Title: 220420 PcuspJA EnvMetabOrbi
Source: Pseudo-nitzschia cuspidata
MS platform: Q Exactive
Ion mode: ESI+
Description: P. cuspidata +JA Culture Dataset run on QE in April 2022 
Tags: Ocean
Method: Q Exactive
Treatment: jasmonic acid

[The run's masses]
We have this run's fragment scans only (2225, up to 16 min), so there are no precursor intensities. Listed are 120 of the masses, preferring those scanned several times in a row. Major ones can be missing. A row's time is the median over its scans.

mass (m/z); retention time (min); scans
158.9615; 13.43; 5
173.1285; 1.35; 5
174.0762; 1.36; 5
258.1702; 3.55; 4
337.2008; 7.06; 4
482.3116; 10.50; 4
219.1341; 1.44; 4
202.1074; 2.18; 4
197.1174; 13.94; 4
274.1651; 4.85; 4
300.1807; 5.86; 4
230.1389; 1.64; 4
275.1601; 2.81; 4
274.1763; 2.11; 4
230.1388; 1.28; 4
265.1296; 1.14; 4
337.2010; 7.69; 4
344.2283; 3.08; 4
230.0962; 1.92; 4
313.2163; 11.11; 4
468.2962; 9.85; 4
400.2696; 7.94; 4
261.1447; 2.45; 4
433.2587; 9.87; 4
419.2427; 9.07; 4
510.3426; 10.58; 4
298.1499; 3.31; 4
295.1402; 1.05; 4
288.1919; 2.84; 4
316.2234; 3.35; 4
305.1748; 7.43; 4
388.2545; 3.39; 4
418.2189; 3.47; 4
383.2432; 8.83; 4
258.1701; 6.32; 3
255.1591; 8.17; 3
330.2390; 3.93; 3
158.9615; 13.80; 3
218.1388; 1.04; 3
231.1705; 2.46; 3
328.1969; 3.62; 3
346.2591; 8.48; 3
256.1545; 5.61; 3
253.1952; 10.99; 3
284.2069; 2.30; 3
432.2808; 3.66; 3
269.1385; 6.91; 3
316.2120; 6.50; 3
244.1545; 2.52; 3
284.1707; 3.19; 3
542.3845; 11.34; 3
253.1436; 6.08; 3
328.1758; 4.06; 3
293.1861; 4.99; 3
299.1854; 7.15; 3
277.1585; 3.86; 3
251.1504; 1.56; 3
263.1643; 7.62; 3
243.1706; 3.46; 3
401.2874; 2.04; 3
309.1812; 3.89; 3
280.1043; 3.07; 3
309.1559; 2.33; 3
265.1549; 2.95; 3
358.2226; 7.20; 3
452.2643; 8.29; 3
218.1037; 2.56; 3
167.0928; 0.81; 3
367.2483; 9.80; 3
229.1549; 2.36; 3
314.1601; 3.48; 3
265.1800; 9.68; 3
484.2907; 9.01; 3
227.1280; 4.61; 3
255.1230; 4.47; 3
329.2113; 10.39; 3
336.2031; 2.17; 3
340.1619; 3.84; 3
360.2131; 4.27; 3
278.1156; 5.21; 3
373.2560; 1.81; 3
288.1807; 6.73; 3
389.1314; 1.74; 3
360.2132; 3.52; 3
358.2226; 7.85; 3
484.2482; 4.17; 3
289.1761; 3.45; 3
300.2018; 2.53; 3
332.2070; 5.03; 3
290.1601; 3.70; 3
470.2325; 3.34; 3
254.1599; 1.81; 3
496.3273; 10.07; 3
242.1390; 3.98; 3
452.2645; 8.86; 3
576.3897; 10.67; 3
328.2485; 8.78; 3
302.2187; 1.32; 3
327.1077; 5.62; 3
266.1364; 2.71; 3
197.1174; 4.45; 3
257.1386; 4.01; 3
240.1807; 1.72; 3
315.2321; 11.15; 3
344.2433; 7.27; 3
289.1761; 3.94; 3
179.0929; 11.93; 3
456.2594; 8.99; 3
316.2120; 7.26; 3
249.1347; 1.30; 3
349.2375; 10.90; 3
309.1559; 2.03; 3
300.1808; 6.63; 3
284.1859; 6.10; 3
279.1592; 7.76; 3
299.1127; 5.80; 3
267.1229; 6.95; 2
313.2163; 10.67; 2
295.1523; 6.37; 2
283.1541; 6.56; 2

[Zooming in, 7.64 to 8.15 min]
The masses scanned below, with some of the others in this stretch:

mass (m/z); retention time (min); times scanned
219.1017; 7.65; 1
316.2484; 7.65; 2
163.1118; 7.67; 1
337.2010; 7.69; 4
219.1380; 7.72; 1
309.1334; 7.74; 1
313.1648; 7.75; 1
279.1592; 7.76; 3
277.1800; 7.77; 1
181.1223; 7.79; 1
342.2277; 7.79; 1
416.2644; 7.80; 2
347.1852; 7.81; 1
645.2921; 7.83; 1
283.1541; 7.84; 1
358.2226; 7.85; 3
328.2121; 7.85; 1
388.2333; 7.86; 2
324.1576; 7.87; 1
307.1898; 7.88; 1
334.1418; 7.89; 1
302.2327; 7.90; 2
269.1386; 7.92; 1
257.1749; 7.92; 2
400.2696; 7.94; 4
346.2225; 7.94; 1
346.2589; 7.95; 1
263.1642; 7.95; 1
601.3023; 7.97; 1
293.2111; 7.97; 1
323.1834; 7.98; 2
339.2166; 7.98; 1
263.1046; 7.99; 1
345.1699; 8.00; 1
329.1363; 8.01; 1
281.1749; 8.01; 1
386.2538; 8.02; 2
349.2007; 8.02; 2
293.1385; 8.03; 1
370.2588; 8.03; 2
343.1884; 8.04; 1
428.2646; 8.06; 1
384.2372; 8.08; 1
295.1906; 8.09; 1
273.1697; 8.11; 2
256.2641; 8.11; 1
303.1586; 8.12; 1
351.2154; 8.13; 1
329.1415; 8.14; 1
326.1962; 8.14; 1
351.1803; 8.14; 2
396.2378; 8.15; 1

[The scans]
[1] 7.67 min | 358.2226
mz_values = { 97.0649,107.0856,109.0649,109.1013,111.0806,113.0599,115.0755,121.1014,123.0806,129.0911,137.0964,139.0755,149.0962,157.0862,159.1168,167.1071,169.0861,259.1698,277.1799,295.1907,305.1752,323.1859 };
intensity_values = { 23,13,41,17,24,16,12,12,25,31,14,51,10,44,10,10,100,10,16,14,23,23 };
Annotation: Composition C18H32NO6+; not identified further.
Peak formulas, by exact mass:
- 97.0649: C6H9O+
- 107.0856: C8H11+
- 109.0649: C7H9O+
- 109.1013: C8H13+
- 111.0806: C7H11O+
- 113.0599: C6H9O2+
- 115.0755: C6H11O2+
- 129.0911: C7H13O2+
- 137.0964: C9H13O+
- 139.0755: C8H11O2+
- 149.0962: C10H13O+
- 157.0862: C8H13O3+
- 159.1168: C12H15+
- 167.1071: C10H15O2+
- 169.0861: C9H13O3+
- 259.1698: C17H23O2+
- 277.1799: C17H25O3+
- 295.1907: C17H27O4+ (CH5NO2 lost)
- 305.1752: C18H25O4+ (2 H2O + NH3 lost)
- 323.1859: C18H27O5+ (H2O + NH3 lost)

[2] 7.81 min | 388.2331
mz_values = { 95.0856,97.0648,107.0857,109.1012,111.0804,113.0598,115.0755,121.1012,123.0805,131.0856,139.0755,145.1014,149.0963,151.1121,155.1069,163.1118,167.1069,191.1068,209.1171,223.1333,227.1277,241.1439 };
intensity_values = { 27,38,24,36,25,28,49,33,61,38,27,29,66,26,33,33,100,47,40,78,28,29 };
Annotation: Ion C19H34NO7+, likely [M+NH4]+ of C19H30O7; structure open.
Peak formulas, by exact mass:
- 95.0856: C7H11+
- 97.0648: C6H9O+
- 107.0857: C8H11+
- 109.1012: C8H13+
- 111.0804: C7H11O+
- 113.0598: C6H9O2+
- 115.0755: C6H11O2+
- 139.0755: C8H11O2+
- 145.1014: C11H13+
- 149.0963: C10H13O+
- 151.1121: C10H15O+
- 155.1069: C9H15O2+
- 163.1118: C11H15O+
- 167.1069: C10H15O2+
- 191.1068: C12H15O2+
- 209.1171: C12H17O3+
- 223.1333: C13H19O3+
- 227.1277: C12H19O4+
- 241.1439: C13H21O4+

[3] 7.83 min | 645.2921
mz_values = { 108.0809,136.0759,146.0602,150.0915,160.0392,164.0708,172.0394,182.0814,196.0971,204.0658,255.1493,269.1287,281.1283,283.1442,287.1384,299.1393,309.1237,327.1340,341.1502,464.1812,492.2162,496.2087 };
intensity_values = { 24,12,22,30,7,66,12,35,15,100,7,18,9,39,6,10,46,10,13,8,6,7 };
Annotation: Ion C35H41N4O8+, likely [M+H]+ of C35H40N4O8; structure open.
Chance of each structure for C35H40N4O8 [M+H]+:
- CCc1c(Cc2[nH]c3c(c2C)C(=O)C(C(=O)OC)C3c2[nH]c(CC3NC(=O)C(C4CO4)=C3C)c(C)c2CCC(=O)O)[nH]c(C=O)c1C (in silico): 0.13
- C=CC1=C(C)C(Cc2[nH]c(C3c4[nH]c(Cc5[nH]c(C=O)c(C)c5CCO)c(C)c4C(=O)C3C(=O)OC)c(CCC(=O)O)c2C)NC1=O: 0.09
- other: 0.78
Peak formulas, by exact mass:
- 108.0809: C7H10N+
- 136.0759: C8H10NO+
- 146.0602: C9H8NO+
- 150.0915: C9H12NO+
- 160.0392: C9H6NO2+
- 164.0708: C9H10NO2+
- 172.0394: C10H6NO2+
- 182.0814: C9H12NO3+
- 196.0971: C10H14NO3+
- 204.0658: C11H10NO3+
- 255.1493: C16H19N2O+
- 269.1287: C16H17N2O2+
- 281.1283: C17H17N2O2+
- 283.1442: C17H19N2O2+
- 287.1384: C16H19N2O3+
- 299.1393: C17H19N2O3+
- 309.1237: C18H17N2O3+
- 327.1340: C18H19N2O4+
- 341.1502: C19H21N2O4+
- 464.1812: C25H26N3O6+
- 496.2087: C26H30N3O7+

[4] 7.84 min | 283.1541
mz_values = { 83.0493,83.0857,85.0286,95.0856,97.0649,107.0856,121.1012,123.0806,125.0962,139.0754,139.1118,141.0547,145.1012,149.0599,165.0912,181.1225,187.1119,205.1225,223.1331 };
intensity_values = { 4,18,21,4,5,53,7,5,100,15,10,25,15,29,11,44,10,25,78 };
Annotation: Composition C15H23O5+; not identified further.
Peak formulas, by exact mass:
- 83.0493: C5H7O+
- 83.0857: C6H11+
- 85.0286: C4H5O2+
- 95.0856: C7H11+
- 97.0649: C6H9O+
- 107.0856: C8H11+
- 125.0962: C8H13O+
- 139.0754: C8H11O2+
- 139.1118: C9H15O+
- 141.0547: C7H9O3+
- 145.1012: C11H13+
- 149.0599: C9H9O2+
- 165.0912: C10H13O2+
- 181.1225: C11H17O2+
- 187.1119: C13H15O+
- 205.1225: C13H17O2+ (C2H6O3 lost)
- 223.1331: C13H19O3+ (C2H4O2 lost)

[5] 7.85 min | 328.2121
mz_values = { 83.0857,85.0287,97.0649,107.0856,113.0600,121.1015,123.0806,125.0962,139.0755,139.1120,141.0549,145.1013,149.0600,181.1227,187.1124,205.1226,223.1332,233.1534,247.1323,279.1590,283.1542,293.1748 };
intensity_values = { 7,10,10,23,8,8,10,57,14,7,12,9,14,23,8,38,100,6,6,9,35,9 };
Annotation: Composition C17H30NO5+; not identified further.
Peak formulas, by exact mass:
- 83.0857: C6H11+
- 85.0287: C4H5O2+
- 97.0649: C6H9O+
- 107.0856: C8H11+
- 113.0600: C6H9O2+
- 125.0962: C8H13O+
- 139.0755: C8H11O2+
- 139.1120: C9H15O+
- 141.0549: C7H9O3+
- 145.1013: C11H13+
- 149.0600: C9H9O2+
- 181.1227: C11H17O2+
- 223.1332: C13H19O3+
- 233.1534: C15H21O2+
- 247.1323: C15H19O3+
- 279.1590: C16H23O4+
- 283.1542: C15H23O5+ (C2H7N lost)
- 293.1748: C17H25O4+ (H2O + NH3 lost)

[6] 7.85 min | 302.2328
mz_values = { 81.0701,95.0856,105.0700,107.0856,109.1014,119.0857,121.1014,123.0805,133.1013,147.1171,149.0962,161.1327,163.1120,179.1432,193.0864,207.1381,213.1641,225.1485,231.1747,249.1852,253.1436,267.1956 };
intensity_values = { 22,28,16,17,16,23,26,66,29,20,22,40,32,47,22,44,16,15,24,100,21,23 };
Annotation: Ion C16H32NO4+, likely [M+NH4]+ of C16H28O4; structure open.
Peak formulas, by exact mass:
- 81.0701: C6H9+
- 95.0856: C7H11+
- 105.0700: C8H9+
- 107.0856: C8H11+
- 109.1014: C8H13+
- 119.0857: C9H11+
- 147.1171: C11H15+
- 149.0962: C10H13O+
- 161.1327: C12H17+
- 163.1120: C11H15O+
- 207.1381: C13H19O2+
- 213.1641: C16H21+
- 225.1485: C13H21O3+
- 231.1747: C16H23O+
- 249.1852: C16H25O2+ (2 H2O + NH3 lost)
- 267.1956: C16H27O3+ (H2O + NH3 lost)

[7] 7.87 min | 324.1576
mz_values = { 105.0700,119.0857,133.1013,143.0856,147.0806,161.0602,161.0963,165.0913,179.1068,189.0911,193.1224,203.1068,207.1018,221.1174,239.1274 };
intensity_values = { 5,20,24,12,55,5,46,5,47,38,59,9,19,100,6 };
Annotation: By mass alone: 143.0856 C11H11+, 119.0857 C9H11+, 105.0700 C8H9+. No formula scored well. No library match.

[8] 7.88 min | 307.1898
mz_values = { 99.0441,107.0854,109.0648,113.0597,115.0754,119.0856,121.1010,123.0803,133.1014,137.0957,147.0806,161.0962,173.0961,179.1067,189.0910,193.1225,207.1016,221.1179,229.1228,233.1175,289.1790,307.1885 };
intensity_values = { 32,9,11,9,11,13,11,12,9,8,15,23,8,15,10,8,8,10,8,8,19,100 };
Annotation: Precursor loses H2O to 289.1790. By mass alone: 119.0856 C9H11+, 115.0754 C6H11O2+, 113.0597 C6H9O2+, 109.0648 C7H9O+, 107.0854 C8H11+, 99.0441 C5H7O2+. No formula scored well. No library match.

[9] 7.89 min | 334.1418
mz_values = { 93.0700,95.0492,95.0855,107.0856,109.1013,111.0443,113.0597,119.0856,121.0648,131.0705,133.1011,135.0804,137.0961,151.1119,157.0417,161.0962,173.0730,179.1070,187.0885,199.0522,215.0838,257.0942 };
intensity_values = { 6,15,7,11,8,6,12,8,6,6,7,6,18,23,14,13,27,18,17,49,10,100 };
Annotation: Best ion formula, uncertain: C15H25ClNO5+.
Peak formulas, by exact mass:
- 93.0700: C7H9+
- 95.0492: C6H7O+
- 95.0855: C7H11+
- 107.0856: C8H11+
- 109.1013: C8H13+
- 111.0443: C6H7O2+
- 113.0597: C6H9O2+
- 119.0856: C9H11+
- 121.0648: C8H9O+
- 131.0705: C6H11O3+
- 135.0804: C9H11O+
- 137.0961: C9H13O+
- 151.1119: C10H15O+
- 157.0417: C8H10ClO+
- 161.0962: C11H13O+
- 173.0730: C9H14ClO+
- 179.1070: C11H15O2+
- 187.0885: C10H16ClO+
- 199.0522: C10H12ClO2+
- 215.0838: C11H16ClO2+
- 257.0942: C13H18ClO3+ (C2H7NO2 lost)

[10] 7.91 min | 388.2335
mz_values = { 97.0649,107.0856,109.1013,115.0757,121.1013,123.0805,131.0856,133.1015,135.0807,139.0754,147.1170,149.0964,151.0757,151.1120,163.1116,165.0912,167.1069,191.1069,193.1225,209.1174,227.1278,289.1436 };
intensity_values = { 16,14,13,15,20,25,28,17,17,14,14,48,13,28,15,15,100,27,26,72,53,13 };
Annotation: Ion C19H34NO7+, likely [M+NH4]+ of C19H30O7; structure open.
Peak formulas, by exact mass:
- 97.0649: C6H9O+
- 107.0856: C8H11+
- 109.1013: C8H13+
- 115.0757: C6H11O2+
- 135.0807: C9H11O+
- 139.0754: C8H11O2+
- 147.1170: C11H15+
- 149.0964: C10H13O+
- 151.0757: C9H11O2+
- 151.1120: C10H15O+
- 163.1116: C11H15O+
- 165.0912: C10H13O2+
- 167.1069: C10H15O2+
- 191.1069: C12H15O2+
- 193.1225: C12H17O2+
- 209.1174: C12H17O3+
- 227.1278: C12H19O4+
- 289.1436: C17H21O4+

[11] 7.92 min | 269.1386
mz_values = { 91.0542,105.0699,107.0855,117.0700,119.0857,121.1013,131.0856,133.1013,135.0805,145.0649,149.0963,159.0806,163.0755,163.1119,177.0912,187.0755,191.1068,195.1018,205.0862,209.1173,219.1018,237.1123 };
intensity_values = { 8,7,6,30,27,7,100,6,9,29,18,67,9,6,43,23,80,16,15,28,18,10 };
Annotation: Composition C14H21O5+; not identified further.
Peak formulas, by exact mass:
- 91.0542: C7H7+
- 105.0699: C8H9+
- 107.0855: C8H11+
- 117.0700: C9H9+
- 119.0857: C9H11+
- 135.0805: C9H11O+
- 145.0649: C10H9O+
- 149.0963: C10H13O+
- 159.0806: C11H11O+
- 163.0755: C10H11O2+
- 163.1119: C11H15O+
- 177.0912: C11H13O2+ (C3H8O3 lost)
- 187.0755: C12H11O2+
- 191.1068: C12H15O2+ (C2H6O3 lost)
- 195.1018: C11H15O3+ (C3H6O2 lost)
- 205.0862: C12H13O3+
- 209.1173: C12H17O3+ (C2H4O2 lost)
- 219.1018: C13H15O3+
- 237.1123: C13H17O4+ (CH4O lost)

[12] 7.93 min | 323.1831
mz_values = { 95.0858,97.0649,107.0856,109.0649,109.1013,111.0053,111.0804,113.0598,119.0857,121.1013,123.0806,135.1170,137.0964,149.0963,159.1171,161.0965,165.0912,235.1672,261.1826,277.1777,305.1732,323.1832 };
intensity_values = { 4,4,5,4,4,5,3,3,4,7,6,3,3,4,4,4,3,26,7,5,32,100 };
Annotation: Best ion formula, uncertain: C16H28NaO5+.
Peak formulas, by exact mass:
- 95.0858: C7H11+
- 97.0649: C6H9O+
- 107.0856: C8H11+
- 109.0649: C7H9O+
- 109.1013: C8H13+
- 111.0053: C3H4NaO3+
- 111.0804: C7H11O+
- 113.0598: C6H9O2+
- 119.0857: C9H11+
- 135.1170: C10H15+
- 137.0964: C9H13O+
- 149.0963: C10H13O+
- 159.1171: C12H15+
- 161.0965: C11H13O+
- 165.0912: C10H13O2+
- 235.1672: C13H24NaO2+ (C3H4O3 lost)
- 261.1826: C15H26NaO2+ (CH2O3 lost)
- 277.1777: C15H26NaO3+ (CH2O2 lost)
- 305.1732: C16H26NaO4+ (H2O lost)
- 323.1832: precursor

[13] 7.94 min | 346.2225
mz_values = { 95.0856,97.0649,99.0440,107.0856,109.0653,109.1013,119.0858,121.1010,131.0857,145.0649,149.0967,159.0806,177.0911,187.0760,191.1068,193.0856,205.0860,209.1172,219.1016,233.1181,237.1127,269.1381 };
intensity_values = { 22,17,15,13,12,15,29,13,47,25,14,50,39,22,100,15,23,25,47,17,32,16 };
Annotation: Reads as calcium adduct ion (CaC12H35N4O3Na+).

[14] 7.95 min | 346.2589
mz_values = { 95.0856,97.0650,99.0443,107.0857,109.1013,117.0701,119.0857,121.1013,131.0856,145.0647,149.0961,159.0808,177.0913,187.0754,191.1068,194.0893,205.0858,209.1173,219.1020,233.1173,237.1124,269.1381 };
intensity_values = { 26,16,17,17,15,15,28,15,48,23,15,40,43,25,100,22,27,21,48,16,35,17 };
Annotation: Ion C18H36NO5+, likely [M+NH4]+ of C18H32O5; structure open. A better scan would help confirm this.
Peak formulas, by exact mass:
- 95.0856: C7H11+
- 97.0650: C6H9O+
- 99.0443: C5H7O2+
- 107.0857: C8H11+
- 109.1013: C8H13+
- 117.0701: C9H9+
- 119.0857: C9H11+
- 145.0647: C10H9O+
- 149.0961: C10H13O+
- 159.0808: C11H11O+
- 177.0913: C11H13O2+

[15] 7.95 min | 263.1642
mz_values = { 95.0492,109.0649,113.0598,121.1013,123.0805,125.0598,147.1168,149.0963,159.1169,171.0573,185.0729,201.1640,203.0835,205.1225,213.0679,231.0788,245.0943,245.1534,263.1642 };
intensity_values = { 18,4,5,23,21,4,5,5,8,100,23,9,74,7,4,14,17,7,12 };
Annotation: Best ion formula, uncertain: C16H23O3+. Some main peaks are unassigned, so the spectrum may be mixed.

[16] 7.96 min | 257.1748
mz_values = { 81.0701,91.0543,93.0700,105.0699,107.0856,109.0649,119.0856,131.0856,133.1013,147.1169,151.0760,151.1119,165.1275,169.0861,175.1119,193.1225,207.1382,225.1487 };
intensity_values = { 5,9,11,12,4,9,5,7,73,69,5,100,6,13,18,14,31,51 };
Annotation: Ion C14H25O4+, likely [M+H]+ of C14H24O4; structure open. Class: Fatty Acyls.
Peak formulas, by exact mass:
- 81.0701: C6H9+
- 91.0543: C7H7+
- 93.0700: C7H9+
- 105.0699: C8H9+
- 107.0856: C8H11+
- 109.0649: C7H9O+
- 119.0856: C9H11+
- 147.1169: C11H15+
- 151.1119: C10H15O+
- 165.1275: C11H17O+ (C3H8O3 lost)
- 169.0861: C9H13O3+ (C5H12O lost)
- 175.1119: C12H15O+
- 193.1225: C12H17O2+
- 207.1382: C13H19O2+
- 225.1487: C13H21O3+ (CH4O lost)

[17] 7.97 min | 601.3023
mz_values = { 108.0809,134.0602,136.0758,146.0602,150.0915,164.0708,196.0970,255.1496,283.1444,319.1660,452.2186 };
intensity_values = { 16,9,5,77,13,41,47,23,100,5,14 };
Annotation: Composition C34H41N4O6+; not identified further. Class: Tetrapyrroles and derivatives.
Peak formulas, by exact mass:
- 108.0809: C7H10N+
- 134.0602: C8H8NO+
- 136.0758: C8H10NO+
- 146.0602: C9H8NO+
- 150.0915: C9H12NO+
- 164.0708: C9H10NO2+
- 196.0970: C10H14NO3+
- 255.1496: C16H19N2O+
- 283.1444: C17H19N2O2+
- 319.1660: C17H23N2O4+
- 452.2186: C25H30N3O5+

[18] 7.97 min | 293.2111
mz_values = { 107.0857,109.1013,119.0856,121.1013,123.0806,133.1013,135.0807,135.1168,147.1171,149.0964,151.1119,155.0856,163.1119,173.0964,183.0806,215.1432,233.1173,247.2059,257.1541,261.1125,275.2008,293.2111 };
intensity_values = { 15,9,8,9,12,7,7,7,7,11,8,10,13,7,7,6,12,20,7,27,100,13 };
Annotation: Composition C18H29O3+; not identified further.
Peak formulas, by exact mass:
- 107.0857: C8H11+
- 109.1013: C8H13+
- 119.0856: C9H11+
- 135.0807: C9H11O+
- 135.1168: C10H15+
- 147.1171: C11H15+
- 149.0964: C10H13O+
- 151.1119: C10H15O+
- 155.0856: C12H11+
- 163.1119: C11H15O+
- 215.1432: C15H19O+
- 247.2059: C17H27O+ (CH2O2 lost)
- 275.2008: C18H27O2+ (H2O lost)
- 293.2111: precursor

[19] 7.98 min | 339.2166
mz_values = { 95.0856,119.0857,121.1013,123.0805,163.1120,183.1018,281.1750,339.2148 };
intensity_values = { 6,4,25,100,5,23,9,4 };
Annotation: Composition C19H31O5+; not identified further.
Peak formulas, by exact mass:
- 95.0856: C7H11+
- 119.0857: C9H11+
- 163.1120: C11H15O+
- 183.1018: C10H15O3+
- 281.1750: C16H25O4+ (C3H6O lost)
- 339.2148: precursor

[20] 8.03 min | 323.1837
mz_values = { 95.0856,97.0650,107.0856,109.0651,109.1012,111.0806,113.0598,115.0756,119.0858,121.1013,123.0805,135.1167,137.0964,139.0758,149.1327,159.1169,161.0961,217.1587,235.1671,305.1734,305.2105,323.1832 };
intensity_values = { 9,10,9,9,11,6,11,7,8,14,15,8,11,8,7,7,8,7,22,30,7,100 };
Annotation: Best ion formula, uncertain: C16H28NaO5+.
Peak formulas, by exact mass:
- 95.0856: C7H11+
- 97.0650: C6H9O+
- 107.0856: C8H11+
- 109.0651: C7H9O+
- 109.1012: C8H13+
- 111.0806: C7H11O+
- 113.0598: C6H9O2+
- 115.0756: C6H11O2+
- 119.0858: C9H11+
- 135.1167: C10H15+
- 137.0964: C9H13O+
- 139.0758: C8H11O2+
- 149.1327: C11H17+
- 159.1169: C12H15+
- 161.0961: C11H13O+
- 217.1587: C15H21O+
- 235.1671: C13H24NaO2+ (C3H4O3 lost)
- 305.1734: C16H26NaO4+ (H2O lost)
- 323.1832: precursor

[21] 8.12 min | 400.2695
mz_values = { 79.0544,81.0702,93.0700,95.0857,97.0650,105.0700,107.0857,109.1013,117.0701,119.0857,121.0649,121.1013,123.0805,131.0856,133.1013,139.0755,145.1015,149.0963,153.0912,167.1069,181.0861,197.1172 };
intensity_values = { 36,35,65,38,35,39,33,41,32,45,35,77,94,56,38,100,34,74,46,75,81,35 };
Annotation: Composition C21H38NO6+; not identified further.
Peak formulas, by exact mass:
- 79.0544: C6H7+
- 81.0702: C6H9+
- 93.0700: C7H9+
- 95.0857: C7H11+
- 97.0650: C6H9O+
- 105.0700: C8H9+
- 107.0857: C8H11+
- 109.1013: C8H13+
- 117.0701: C9H9+
- 119.0857: C9H11+
- 121.0649: C8H9O+
- 139.0755: C8H11O2+
- 145.1015: C11H13+
- 149.0963: C10H13O+
- 153.0912: C9H13O2+
- 167.1069: C10H15O2+
- 181.0861: C10H13O3+
- 197.1172: C11H17O3+

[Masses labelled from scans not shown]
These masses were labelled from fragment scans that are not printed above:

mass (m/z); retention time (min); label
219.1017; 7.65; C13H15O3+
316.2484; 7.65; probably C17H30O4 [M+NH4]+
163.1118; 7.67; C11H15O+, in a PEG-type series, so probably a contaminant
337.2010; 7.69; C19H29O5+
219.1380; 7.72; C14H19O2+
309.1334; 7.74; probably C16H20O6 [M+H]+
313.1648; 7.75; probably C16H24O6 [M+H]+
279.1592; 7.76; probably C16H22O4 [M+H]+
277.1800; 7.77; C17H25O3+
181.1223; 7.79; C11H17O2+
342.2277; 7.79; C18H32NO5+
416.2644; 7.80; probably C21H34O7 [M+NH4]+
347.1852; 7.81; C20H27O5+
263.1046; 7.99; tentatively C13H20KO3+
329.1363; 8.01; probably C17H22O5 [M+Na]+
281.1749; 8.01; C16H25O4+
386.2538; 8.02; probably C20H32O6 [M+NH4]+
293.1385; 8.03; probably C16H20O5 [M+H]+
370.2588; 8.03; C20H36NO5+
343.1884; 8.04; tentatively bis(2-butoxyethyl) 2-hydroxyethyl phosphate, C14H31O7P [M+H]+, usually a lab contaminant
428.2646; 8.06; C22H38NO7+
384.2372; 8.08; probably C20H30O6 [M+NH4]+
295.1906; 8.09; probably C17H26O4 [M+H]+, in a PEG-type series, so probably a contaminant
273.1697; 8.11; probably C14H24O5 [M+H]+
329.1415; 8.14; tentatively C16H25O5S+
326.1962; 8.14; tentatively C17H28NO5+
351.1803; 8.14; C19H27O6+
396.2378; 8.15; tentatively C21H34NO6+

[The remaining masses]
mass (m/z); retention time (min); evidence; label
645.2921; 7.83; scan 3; probably C35H40N4O8 [M+H]+
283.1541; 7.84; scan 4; C15H23O5+
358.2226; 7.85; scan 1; C18H32NO6+
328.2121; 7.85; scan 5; C17H30NO5+
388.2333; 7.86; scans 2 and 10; probably C19H30O7 [M+NH4]+
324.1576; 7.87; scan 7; unknown
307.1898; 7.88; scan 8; unknown
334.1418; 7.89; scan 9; tentatively C15H25ClNO5+
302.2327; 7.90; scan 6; probably C16H28O4 [M+NH4]+
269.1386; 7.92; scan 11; C14H21O5+
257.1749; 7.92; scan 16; probably C14H24O4 [M+H]+
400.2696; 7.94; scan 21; C21H38NO6+
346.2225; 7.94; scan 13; probably a calcium adduct ion
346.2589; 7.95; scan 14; probably C18H32O5 [M+NH4]+
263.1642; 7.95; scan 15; tentatively C16H23O3+ (the spectrum may be mixed)
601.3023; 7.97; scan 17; C34H41N4O6+
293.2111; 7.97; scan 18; C18H29O3+
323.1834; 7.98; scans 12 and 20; tentatively C16H28NaO5+
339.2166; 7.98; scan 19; C19H31O5+, in a PEG-type series, so probably a contaminant
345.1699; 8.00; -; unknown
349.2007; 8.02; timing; probably [M+H-H2O]+ of the molecule that gives 384.2372 (C20H30O6)
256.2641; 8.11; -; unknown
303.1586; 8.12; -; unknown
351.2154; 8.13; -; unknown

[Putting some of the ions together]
- At 8.08 min, 2 masses probably come from one molecule, C20H30O6: 384.2372 [M+NH4]+ and 349.2007 [M+H-H2O]+.